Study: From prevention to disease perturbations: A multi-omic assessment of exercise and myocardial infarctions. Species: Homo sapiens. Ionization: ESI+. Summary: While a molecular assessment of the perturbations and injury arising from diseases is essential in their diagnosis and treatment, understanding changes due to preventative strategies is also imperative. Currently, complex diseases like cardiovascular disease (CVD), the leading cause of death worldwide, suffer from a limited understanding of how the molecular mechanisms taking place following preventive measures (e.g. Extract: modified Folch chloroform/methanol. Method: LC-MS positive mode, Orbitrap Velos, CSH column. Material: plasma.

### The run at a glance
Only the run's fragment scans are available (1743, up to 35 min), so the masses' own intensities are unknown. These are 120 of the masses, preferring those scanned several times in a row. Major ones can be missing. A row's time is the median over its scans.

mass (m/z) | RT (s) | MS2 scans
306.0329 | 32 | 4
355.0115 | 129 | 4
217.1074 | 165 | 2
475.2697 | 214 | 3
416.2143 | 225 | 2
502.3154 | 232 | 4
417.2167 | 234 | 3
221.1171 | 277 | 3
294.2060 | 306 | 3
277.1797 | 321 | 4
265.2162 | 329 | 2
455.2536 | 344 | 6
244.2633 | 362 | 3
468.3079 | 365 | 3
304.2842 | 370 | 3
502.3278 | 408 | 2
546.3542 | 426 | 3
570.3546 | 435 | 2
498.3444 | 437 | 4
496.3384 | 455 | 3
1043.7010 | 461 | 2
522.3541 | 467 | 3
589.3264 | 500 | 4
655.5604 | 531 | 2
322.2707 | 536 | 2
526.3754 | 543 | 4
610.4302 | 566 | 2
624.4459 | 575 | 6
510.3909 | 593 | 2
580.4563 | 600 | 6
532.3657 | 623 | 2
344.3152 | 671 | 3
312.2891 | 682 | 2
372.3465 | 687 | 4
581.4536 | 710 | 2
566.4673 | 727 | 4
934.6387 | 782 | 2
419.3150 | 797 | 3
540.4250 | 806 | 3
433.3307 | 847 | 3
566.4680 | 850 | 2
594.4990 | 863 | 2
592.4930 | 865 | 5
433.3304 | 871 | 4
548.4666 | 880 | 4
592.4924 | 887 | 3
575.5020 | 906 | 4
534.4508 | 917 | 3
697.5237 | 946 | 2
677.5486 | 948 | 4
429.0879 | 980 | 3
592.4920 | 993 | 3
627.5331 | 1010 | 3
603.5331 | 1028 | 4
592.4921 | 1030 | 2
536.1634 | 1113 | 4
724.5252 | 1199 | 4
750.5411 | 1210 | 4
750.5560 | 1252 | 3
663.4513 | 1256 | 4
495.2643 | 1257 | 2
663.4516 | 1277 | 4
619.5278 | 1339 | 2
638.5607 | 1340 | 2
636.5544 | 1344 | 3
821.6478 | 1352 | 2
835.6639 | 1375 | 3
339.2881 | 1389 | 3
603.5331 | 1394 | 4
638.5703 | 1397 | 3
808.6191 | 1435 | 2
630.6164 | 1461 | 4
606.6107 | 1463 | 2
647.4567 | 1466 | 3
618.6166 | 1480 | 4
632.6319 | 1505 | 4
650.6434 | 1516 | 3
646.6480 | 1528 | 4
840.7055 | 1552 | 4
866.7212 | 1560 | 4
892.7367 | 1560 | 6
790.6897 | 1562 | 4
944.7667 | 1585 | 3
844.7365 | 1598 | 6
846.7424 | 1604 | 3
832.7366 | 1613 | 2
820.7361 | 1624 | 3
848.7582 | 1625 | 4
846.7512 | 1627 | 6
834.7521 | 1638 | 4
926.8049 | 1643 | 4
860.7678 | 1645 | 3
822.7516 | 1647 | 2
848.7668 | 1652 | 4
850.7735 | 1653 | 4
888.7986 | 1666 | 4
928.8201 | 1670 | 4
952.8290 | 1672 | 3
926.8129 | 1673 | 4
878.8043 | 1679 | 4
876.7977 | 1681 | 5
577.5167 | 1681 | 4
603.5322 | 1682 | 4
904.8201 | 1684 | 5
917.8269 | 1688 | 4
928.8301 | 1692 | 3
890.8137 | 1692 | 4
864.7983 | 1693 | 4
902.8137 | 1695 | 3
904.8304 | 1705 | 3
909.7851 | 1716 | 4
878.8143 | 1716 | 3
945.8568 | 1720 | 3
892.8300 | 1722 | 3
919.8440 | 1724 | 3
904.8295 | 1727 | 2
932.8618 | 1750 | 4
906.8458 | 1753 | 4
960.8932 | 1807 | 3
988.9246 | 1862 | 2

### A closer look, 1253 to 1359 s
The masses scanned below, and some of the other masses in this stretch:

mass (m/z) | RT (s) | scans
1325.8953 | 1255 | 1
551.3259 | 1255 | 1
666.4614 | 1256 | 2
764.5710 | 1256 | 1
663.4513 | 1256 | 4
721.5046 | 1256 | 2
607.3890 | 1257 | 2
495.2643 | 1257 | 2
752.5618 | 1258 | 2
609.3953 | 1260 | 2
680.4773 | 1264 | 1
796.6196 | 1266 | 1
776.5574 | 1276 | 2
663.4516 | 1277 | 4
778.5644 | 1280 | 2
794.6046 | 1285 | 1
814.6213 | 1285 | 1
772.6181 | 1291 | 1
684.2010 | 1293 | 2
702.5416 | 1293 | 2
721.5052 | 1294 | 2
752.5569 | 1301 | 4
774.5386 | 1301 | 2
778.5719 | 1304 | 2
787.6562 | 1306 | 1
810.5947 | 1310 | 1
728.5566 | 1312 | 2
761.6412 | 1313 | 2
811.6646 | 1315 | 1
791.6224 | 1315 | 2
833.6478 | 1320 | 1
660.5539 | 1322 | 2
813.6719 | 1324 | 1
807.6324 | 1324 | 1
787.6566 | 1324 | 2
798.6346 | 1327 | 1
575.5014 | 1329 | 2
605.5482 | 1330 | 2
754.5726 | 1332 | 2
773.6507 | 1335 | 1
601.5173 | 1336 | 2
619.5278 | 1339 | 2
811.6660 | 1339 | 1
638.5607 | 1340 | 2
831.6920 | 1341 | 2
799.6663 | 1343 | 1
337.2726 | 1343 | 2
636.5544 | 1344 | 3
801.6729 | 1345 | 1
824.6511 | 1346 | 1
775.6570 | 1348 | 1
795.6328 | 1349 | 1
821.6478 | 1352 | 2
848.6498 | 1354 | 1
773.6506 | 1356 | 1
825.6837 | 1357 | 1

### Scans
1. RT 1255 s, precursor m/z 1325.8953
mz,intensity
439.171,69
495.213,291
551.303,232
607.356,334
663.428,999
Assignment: Best ion formula, uncertain: C84H127O8P2+. Another ion of the same compound would help confirm this. Much of the strong signal is not assigned to this ion.

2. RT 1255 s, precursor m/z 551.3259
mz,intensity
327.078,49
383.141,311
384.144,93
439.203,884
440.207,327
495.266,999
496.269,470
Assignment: Likely formula C34H47O4P ([M+H]+, ion C34H48O4P+). A better scan would help confirm this.
Possible structures for C34H47O4P [M+H]+ (probability): bis(2,4-ditert-butylphenyl) phenyl phosphate, CC(C)(C)c1ccc(OP(=O)(Oc2ccccc2)Oc2ccc(C(C)(C)C)cc2C(C)(C)C)c(C(C)(C)C)c1, p=0.17; other, p=0.83
Assigned peaks: 327.078: C18H16O4P+; 383.141: C22H24O4P+ loss of C12H24; 439.203: C26H32O4P+ loss of C8H16; 495.266: C30H40O4P+ loss of C4H8

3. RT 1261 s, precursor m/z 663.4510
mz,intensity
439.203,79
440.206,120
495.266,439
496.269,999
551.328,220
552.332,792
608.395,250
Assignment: Likely Tris(2,4-di-tert-butylphenyl)phosphate, CC(C)(C)c1ccc(OP(=O)(Oc2ccc(C(C)(C)C)cc2C(C)(C)C)Oc2ccc(C(C)(C)C)cc2C(C)(C)C)c(C(C)(C)C)c1 (C42H63O4P, [M+H]+).

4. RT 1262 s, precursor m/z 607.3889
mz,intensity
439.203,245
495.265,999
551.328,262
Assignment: Likely formula C38H55O4P ([M+H]+, ion C38H56O4P+). Likely class: Organic phosphoric acids and derivatives.
Possible structures for C38H55O4P [M+H]+ (probability): CC(C)(C)c1ccc(OP(=O)(Oc2ccc(C(C)(C)C)cc2C(C)(C)C)Oc2ccc(C(C)(C)C)cc2C(C)(C)C)cc1 (in silico), p=0.16; (2-tert-butylphenyl) bis(2,4-ditert-butylphenyl) phosphate, CC(C)(C)c1ccc(OP(=O)(Oc2ccccc2C(C)(C)C)Oc2ccc(C(C)(C)C)cc2C(C)(C)C)c(C(C)(C)C)c1, p=0.04; other, p=0.80
Assigned peaks: 439.203: C26H32O4P+ loss of C12H24; 495.265: C30H40O4P+ loss of C8H16; 551.328: C34H48O4P+ loss of C4H8

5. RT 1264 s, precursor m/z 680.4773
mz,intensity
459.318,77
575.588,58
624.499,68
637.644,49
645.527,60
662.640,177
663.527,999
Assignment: Best ion formula, uncertain: C42H67NO4P+. Another ion of the same compound would help confirm this. Much of the strong signal is not assigned to this ion.

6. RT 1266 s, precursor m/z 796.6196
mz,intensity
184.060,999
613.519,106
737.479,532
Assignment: Best ion formula, uncertain: C46H87NO7P+. Likely class: Glycerophospholipids.
Assigned peaks: 184.060: C8H10NO4+; 613.519: C40H69O4+

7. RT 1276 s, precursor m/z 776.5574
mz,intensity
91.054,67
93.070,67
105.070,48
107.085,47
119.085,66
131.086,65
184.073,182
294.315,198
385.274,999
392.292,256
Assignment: Ion formula C45H79NO7P+; adduct and structure open. Likely class: Glycerophospholipids.
Assigned peaks: 91.054: C7H7+; 93.070: C7H9+; 105.070: C8H9+; 107.085: C8H11+; 119.085: C9H11+; 131.086: C10H11+; 184.073: C5H15NO4P+; 294.315: C20H40N+; 385.274: C25H37O3+; 392.292: C20H43NO4P+

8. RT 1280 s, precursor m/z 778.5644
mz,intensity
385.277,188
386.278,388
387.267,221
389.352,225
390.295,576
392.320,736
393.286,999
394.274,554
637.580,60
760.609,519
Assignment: Best ion formula, uncertain: C45H79NO7P+. The selected precursor is its M+2 isotope peak.

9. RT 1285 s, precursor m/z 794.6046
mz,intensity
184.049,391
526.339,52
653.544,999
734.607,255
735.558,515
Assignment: Likely formula C46H84NO7P ([M+H]+, ion C46H85NO7P+). Likely class: Glycerophospholipids. A better scan would help confirm this.
Assigned peaks: 735.558: C43H78NO6P+•

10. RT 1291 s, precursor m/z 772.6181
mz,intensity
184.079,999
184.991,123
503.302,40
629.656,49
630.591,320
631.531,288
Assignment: Best ion formula, uncertain: C44H87NO7P+. Much of the strong signal is not assigned to this ion.

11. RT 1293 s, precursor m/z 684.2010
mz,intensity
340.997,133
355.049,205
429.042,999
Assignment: Reads as siloxane background ion. A better scan would help confirm this.

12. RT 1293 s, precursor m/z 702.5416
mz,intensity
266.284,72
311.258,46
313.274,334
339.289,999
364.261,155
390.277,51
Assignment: Likely formula C39H76NO7P ([M+H]+, ion C39H77NO7P+). Likely class: Glycerophospholipids.
Assigned peaks: 266.284: C18H36N+; 311.258: C19H35O3+; 313.274: C19H37O3+; 339.289: C21H39O3+; 364.261: C18H39NO4P+; 390.277: C20H41NO4P+

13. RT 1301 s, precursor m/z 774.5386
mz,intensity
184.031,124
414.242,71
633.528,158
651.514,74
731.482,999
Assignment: Best ion formula, uncertain: C43H78NNaO7P+. A better scan would help confirm this.

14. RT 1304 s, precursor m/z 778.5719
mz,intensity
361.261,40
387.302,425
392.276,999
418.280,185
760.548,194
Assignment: Best ion formula, uncertain: C45H81NO7P+. A better scan would help confirm this.

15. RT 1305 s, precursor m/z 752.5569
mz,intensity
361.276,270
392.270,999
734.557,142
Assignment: Best ion formula, uncertain: C43H79NO7P+. Likely class: Glycerophospholipids.
Assigned peaks: 361.276: C26H35N+•

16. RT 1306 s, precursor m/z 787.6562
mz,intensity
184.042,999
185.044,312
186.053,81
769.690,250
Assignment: Best ion formula, uncertain: C45H90N2O6P+. The selected precursor is its M+2 isotope peak.

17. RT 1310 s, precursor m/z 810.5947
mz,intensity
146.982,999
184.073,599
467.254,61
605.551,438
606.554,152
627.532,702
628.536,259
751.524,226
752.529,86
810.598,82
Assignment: Ion formula C44H86NNaO8P+; adduct and structure open. A better scan would help confirm this.
Assigned peaks: 146.982: C2H5NaO4P+; 467.254: C23H41NaO6P+; 605.551: C39H73O4+; 627.532: C39H72NaO4+ loss of C5H14NO4P; 751.524: C41H77NaO8P+ loss of C3H9N; 810.598: precursor

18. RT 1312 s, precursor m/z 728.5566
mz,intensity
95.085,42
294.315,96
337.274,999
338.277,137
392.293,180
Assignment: Ion formula C41H79NO7P+; adduct and structure open. Likely class: Glycerophospholipids.
Assigned peaks: 95.085: C7H11+; 294.315: C20H40N+; 337.274: C21H37O3+; 392.293: C20H43NO4P+

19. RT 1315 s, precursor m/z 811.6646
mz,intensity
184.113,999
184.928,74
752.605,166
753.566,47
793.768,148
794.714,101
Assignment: Likely formula C47H91N2O6P ([M+H]+, ion C47H92N2O6P+). A better scan would help confirm this.
Assigned peaks: 752.605: C45H85O6P+•

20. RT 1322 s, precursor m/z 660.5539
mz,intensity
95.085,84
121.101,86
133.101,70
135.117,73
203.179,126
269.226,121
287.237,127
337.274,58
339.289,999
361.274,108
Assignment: [M+NH4]+ of DG 18:1_20:4, C41H70O5 (rule-based lipid annotation).
Assigned peaks: 95.085: C7H11+; 121.101: C9H13+; 133.101: C10H13+; 135.117: C10H15+; 203.179: C15H23+; 269.226: C20H29+; 287.237: C20H31O+; 337.274: C21H37O3+; 339.289: C21H39O3+; 361.274: C23H37O3+

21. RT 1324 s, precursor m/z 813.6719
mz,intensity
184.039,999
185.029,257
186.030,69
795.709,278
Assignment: A weak lead: SM 42:3;O2, C47H91N2O6P, [M+H]+. The selected precursor is its M+2 isotope peak.

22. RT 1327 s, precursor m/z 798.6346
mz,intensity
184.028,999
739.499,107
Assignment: Best ion formula, uncertain: C46H89NO7P+. A better scan would help confirm this.
Assigned peaks: 184.028: C8H9O3P+•

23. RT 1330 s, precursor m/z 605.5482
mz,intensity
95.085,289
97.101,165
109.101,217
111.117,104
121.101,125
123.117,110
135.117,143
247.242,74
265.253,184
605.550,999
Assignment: Ion formula C39H73O4+; adduct and structure open. Likely class: Glycerolipids.
Assigned peaks: 95.085: C7H11+; 97.101: C7H13+; 109.101: C8H13+; 111.117: C8H15+; 121.101: C9H13+; 123.117: C9H15+; 135.117: C10H15+; 247.242: C18H31+; 265.253: C18H33O+; 605.550: precursor

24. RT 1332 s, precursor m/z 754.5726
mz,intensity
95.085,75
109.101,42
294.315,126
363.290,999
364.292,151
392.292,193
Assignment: Ion formula C43H81NO7P+; adduct and structure open. Likely class: Glycerophospholipids.
Assigned peaks: 95.085: C7H11+; 109.101: C8H13+; 294.315: C20H40N+; 363.290: C23H39O3+; 392.292: C20H43NO4P+

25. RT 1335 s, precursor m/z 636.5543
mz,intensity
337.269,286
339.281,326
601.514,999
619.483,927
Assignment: Ion formula C39H74NO5+; adduct and structure open. Much of the strong signal is not assigned to this ion.

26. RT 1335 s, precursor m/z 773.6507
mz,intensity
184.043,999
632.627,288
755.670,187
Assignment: Probably SM 39:1;O2, C44H89N2O6P, as [M+H]+. A better scan would help confirm this.

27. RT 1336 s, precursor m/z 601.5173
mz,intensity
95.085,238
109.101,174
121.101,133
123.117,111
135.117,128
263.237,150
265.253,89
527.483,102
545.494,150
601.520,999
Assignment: Best ion formula, uncertain: C39H69O4+.
Assigned peaks: 95.085: C7H11+; 109.101: C8H13+; 121.101: C9H13+; 123.117: C9H15+; 135.117: C10H15+; 263.237: C18H31O+; 265.253: C18H33O+; 527.483: C36H63O2+ loss of C3H6O2; 545.494: C36H65O3+ loss of C3H4O; 601.520: precursor

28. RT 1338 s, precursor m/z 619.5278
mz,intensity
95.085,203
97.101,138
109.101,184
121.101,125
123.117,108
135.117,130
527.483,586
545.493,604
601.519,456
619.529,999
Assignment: Likely formula C39H70O5 ([M+H]+, ion C39H71O5+).
Assigned peaks: 95.085: C7H11+; 97.101: C7H13+; 109.101: C8H13+; 121.101: C9H13+; 123.117: C9H15+; 135.117: C10H15+; 527.483: C36H63O2+ loss of C3H8O3; 545.493: C36H65O3+ loss of C3H6O2; 601.519: C39H69O4+ loss of H2O; 619.529: precursor

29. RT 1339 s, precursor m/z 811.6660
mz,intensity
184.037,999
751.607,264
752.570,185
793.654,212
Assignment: A weak lead: SM 42:3;O2, C47H91N2O6P, [M+H]+. A better scan would help confirm this.
Assigned peaks: 184.037: C4H11NO5P+

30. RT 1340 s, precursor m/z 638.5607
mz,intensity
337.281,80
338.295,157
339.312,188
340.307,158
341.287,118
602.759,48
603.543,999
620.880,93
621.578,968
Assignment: Best ion formula, uncertain: C39H74NO5+. The selected precursor is its M+2 isotope peak.

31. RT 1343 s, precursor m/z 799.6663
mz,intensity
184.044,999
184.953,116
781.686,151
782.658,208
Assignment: Probably SM 41:2;O2, C46H91N2O6P, as [M+H]+. A better scan would help confirm this.

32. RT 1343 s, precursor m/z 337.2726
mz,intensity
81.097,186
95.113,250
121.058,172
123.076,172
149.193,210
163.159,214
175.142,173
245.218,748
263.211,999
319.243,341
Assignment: Best ion formula, uncertain: C21H37O3+. Much of the strong signal is not assigned to this ion.

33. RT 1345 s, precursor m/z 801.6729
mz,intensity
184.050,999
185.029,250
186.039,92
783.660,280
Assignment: A weak lead: SM 41:2;O2, C46H91N2O6P, [M+H]+. The selected precursor is its M+2 isotope peak.

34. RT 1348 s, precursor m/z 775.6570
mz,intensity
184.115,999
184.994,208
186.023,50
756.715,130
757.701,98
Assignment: Ion formula C44H90N2O6P+; adduct and structure open. The selected precursor is its M+2 isotope peak.

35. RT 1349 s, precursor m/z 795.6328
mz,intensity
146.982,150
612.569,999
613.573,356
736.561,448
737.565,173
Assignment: Likely formula C44H89N2O6P ([M+Na]+, ion C44H89N2NaO6P+). Likely class: Sphingolipids.
Assigned peaks: 146.982: C2H5NaO4P+; 736.561: C41H80NNaO6P+ loss of C3H9N

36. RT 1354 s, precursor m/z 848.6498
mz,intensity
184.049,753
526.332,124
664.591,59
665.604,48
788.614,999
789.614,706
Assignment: Best ion formula, uncertain: C50H91NO7P+. A better scan would help confirm this.
Assigned peaks: 789.614: C48H86O6P+ loss of C2H5NO

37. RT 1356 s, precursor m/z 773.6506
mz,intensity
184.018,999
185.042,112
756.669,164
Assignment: Best ion formula, uncertain: C44H90N2O6P+.

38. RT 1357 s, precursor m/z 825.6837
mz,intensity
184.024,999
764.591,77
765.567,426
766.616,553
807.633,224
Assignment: Ion formula C48H94N2O6P+; adduct and structure open. A better scan would help confirm this.

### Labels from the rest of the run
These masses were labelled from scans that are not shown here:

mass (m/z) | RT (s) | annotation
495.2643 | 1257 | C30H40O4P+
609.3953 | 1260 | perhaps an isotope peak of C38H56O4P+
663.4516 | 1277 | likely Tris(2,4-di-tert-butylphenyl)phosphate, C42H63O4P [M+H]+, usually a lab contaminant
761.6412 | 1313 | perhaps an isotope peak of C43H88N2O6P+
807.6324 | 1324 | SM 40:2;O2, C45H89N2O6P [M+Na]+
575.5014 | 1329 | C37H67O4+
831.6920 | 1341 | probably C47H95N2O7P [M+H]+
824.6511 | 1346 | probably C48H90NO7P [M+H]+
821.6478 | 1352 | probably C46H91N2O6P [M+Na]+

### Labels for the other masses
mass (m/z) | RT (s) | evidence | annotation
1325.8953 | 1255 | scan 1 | tentatively C84H127O8P2+ (the spectrum may be mixed)
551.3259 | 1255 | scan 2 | probably C34H47O4P [M+H]+
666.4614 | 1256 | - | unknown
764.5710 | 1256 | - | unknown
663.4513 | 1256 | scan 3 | likely Tris(2,4-di-tert-butylphenyl)phosphate, C42H63O4P [M+H]+, usually a lab contaminant
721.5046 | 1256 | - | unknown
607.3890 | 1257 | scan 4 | probably C38H55O4P [M+H]+
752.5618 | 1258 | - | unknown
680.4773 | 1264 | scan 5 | tentatively C42H67NO4P+ (the spectrum may be mixed)
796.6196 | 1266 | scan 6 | tentatively C46H87NO7P+
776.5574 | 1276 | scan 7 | C45H79NO7P+
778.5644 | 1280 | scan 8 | perhaps an isotope peak of C45H79NO7P+
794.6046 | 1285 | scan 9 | probably C46H84NO7P [M+H]+
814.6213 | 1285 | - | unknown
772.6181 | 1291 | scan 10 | tentatively C44H87NO7P+ (the spectrum may be mixed)
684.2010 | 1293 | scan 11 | probably a siloxane background ion
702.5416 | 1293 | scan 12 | probably C39H76NO7P [M+H]+
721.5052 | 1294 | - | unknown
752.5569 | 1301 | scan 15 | tentatively C43H79NO7P+
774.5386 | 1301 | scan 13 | tentatively C43H78NNaO7P+
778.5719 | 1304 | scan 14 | tentatively C45H81NO7P+
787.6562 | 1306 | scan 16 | perhaps an isotope peak of C45H90N2O6P+
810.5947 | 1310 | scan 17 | probably C44H86NNaO8P+
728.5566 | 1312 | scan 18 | C41H79NO7P+
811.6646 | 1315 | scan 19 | probably C47H91N2O6P [M+H]+
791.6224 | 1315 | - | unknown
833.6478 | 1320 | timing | probably [M+Na]+ of the molecule that gives 811.6646 (C47H91N2O6P)
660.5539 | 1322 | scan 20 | DG 18:1_20:4, C41H70O5 [M+NH4]+
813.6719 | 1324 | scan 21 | perhaps an isotope peak of C47H92N2O6P+
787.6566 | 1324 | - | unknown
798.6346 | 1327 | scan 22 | tentatively C46H89NO7P+
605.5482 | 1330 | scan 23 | C39H73O4+
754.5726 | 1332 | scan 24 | C43H81NO7P+
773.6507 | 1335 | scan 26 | likely SM 39:1;O2, C44H89N2O6P [M+H]+
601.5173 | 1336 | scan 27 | tentatively C39H69O4+
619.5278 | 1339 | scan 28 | probably C39H70O5 [M+H]+
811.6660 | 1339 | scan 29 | tentatively SM 42:3;O2, C47H91N2O6P [M+H]+
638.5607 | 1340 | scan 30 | perhaps an isotope peak of C39H74NO5+
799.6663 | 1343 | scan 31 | likely SM 41:2;O2, C46H91N2O6P [M+H]+
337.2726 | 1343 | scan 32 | tentatively C21H37O3+ (the spectrum may be mixed)
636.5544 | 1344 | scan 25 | probably C39H74NO5+ (the spectrum may be mixed)
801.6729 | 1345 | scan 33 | perhaps an isotope peak of C46H92N2O6P+
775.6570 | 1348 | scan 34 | perhaps an isotope peak of C44H90N2O6P+
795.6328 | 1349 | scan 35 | probably C44H89N2O6P [M+Na]+
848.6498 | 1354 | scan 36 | tentatively C50H91NO7P+
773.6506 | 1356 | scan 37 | tentatively C44H90N2O6P+
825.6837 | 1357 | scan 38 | probably C48H94N2O6P+

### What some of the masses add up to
- At 1315 s, 2 masses probably come from one molecule, C47H91N2O6P: 811.6646 [M+H]+ and 833.6478 [M+Na]+.